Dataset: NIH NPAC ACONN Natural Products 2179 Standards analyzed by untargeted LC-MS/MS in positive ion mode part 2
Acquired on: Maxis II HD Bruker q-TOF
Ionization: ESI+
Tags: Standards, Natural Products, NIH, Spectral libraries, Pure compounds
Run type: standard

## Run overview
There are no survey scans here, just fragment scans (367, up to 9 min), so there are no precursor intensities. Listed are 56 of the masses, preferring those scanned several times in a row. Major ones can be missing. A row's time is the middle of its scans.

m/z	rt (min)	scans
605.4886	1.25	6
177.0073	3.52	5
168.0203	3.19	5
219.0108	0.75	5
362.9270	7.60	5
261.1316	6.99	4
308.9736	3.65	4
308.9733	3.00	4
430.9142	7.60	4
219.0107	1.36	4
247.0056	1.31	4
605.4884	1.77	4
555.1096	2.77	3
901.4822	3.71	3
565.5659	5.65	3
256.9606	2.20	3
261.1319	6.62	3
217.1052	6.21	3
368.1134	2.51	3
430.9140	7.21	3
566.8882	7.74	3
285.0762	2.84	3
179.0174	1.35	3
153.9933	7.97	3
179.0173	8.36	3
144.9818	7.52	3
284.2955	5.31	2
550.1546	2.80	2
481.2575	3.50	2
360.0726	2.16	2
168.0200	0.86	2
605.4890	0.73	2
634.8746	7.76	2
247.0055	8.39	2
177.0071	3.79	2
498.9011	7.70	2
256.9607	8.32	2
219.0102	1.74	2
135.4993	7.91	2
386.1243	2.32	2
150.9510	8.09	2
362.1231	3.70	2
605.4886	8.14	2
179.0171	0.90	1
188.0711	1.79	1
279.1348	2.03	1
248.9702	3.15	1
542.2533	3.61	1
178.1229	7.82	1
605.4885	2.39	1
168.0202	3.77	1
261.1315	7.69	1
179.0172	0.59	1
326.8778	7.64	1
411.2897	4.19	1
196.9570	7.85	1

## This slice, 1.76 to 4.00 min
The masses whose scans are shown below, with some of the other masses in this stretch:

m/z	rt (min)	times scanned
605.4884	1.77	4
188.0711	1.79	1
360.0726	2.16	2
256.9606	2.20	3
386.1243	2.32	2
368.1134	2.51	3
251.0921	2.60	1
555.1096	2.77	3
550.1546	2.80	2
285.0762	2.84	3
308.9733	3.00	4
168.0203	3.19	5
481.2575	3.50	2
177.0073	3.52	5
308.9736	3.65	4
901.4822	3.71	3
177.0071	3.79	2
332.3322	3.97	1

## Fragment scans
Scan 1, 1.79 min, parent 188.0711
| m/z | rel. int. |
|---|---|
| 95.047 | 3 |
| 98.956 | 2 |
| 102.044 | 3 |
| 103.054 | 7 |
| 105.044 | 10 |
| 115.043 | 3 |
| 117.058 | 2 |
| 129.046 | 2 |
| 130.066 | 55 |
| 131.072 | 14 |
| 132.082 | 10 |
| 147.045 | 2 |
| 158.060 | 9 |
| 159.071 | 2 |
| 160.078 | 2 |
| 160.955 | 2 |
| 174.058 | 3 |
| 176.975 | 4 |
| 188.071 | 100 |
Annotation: Ion formula C11H10NO2+; adduct and structure open.

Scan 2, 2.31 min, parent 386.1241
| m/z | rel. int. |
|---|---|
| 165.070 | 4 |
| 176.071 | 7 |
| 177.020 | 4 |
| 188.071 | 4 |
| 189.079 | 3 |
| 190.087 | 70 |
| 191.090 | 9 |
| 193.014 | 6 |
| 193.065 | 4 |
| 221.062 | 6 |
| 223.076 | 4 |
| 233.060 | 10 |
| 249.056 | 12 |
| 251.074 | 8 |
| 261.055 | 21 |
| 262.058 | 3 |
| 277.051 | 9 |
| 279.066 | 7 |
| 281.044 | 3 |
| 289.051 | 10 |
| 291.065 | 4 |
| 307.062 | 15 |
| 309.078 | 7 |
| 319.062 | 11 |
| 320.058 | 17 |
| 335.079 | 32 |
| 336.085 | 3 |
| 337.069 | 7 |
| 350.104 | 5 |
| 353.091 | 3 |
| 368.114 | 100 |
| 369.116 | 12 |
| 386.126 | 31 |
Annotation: C20H20NO7+; most likely C20H19NO7 as [M+H]+. No structure assigned.
Chance of each structure for C20H19NO7 [M+H]+: 0.43 CN1CCc2cc3c(cc2C1C(O)c1ccc2c(c1C(=O)O)OCO2)OCO3; 0.04 CN1CCc2cc3c(cc2C1Cc1c(O)cc2c(c1C(=O)O)OCO2)OCO3 (in silico); 0.53 other

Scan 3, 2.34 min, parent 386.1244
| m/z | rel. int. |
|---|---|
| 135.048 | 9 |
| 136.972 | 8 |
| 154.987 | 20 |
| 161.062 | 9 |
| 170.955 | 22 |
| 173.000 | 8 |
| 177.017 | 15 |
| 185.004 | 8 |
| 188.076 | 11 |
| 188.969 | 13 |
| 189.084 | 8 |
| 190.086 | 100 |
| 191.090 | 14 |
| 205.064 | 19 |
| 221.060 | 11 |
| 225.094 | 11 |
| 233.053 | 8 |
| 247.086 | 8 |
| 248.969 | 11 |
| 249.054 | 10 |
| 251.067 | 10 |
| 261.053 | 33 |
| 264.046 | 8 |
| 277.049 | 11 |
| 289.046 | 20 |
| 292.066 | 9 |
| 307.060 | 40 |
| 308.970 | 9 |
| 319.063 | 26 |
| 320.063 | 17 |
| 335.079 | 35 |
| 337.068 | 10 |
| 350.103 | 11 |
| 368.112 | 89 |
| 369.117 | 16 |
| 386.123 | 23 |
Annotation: C20H20NO7+; most likely C20H19NO7 as [M+H]+. No structure assigned.
Chance of each structure for C20H19NO7 [M+H]+: 0.43 CN1CCc2cc3c(cc2C1C(O)c1ccc2c(c1C(=O)O)OCO2)OCO3; 0.04 CN1CCc2cc3c(cc2C1Cc1c(O)cc2c(c1C(=O)O)OCO2)OCO3 (in silico); 0.53 other

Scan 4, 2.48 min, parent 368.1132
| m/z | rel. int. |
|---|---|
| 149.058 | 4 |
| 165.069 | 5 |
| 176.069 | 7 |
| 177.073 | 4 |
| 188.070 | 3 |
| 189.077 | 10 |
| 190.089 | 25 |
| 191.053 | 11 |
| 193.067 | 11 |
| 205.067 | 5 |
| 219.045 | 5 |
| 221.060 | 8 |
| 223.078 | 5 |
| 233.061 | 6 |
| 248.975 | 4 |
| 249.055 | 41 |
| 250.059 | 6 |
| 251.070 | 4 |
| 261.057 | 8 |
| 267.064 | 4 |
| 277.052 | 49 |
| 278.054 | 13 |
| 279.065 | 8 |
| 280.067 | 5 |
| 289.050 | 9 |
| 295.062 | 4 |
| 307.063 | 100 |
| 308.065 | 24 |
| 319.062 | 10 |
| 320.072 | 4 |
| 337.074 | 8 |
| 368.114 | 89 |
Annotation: Ion formula C20H18NO6+; adduct and structure open. Likely class: Tetrahydroisoquinolines.

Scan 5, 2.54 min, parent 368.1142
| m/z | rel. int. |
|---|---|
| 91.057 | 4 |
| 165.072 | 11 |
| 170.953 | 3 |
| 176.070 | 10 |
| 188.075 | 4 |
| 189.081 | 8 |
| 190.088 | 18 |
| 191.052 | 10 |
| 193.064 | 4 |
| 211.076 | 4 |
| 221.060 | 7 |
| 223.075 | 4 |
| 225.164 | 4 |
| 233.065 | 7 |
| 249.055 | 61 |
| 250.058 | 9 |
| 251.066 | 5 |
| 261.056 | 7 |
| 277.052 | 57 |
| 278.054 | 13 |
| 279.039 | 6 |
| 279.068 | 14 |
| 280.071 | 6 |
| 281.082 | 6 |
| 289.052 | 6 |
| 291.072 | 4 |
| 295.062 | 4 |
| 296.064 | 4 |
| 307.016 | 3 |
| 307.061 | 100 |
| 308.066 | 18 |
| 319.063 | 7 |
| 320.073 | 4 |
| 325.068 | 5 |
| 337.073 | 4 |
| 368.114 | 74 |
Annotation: Bicuculline, CN1CCc2cc3c(cc2C1C1OC(=O)c2c1ccc1c2OCO1)OCO3 or a close isomer (C20H17NO6, [M+H]+). Likely class: Tetrahydroisoquinolines.
Chance of each structure for C20H17NO6 [M+H]+: 0.43 Bicuculline, CN1CCc2cc3c(cc2C1C1OC(=O)c2c1ccc1c2OCO1)OCO3; 0.10 CN1CCc2cc3c(cc2C1C1OC(=O)c2cc4c(cc21)OCO4)OCO3; 0.04 CN1CCc2cc3c(c4c2C1C1(C4)OC(=O)c2c1ccc(O)c2O)OCO3 (in silico); 0.43 other

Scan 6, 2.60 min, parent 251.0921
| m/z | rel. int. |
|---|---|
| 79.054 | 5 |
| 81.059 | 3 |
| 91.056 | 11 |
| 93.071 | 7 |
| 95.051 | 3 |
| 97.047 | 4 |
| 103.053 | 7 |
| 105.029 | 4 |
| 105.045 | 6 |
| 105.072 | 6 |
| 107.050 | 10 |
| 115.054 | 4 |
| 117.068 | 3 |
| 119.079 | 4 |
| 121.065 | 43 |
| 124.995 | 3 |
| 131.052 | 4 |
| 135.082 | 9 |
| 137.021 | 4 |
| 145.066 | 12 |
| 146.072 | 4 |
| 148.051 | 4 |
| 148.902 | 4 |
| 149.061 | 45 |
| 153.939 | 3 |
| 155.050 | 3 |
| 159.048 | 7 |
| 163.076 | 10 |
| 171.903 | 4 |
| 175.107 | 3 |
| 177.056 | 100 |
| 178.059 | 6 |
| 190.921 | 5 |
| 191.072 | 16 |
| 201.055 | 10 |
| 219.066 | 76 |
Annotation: Ion formula C13H15O5+; adduct and structure open.
Chance of each structure for C13H14O5 [M+H]+: 0.07 COC(=O)CC1CC2=C(C(=O)C=CC2=O)C(C)O1; 0.05 COC(=O)CC1Cc2c(ccc(O)c2C(C)=O)O1; 0.88 other

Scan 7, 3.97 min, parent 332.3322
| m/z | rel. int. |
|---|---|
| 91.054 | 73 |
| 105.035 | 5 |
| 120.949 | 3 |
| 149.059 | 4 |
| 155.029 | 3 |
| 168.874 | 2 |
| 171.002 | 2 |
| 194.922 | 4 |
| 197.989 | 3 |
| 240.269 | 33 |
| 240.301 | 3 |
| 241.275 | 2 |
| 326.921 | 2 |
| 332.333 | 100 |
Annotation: Ion formula C23H42N+; adduct and structure open. Likely class: Benzene and substituted derivatives.

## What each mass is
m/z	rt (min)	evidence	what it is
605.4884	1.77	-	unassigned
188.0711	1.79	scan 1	C11H10NO2+
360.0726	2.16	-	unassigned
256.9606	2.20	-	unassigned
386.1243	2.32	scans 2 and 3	probably C20H19NO7 [M+H]+
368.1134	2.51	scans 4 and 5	Bicuculline or an isomer, C20H17NO6 [M+H]+
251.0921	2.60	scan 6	C13H15O5+
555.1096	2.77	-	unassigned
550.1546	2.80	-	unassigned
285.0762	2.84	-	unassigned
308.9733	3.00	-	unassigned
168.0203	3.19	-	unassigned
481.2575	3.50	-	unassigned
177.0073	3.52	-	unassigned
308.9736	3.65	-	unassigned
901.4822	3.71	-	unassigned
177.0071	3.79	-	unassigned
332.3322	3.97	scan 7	C23H42N+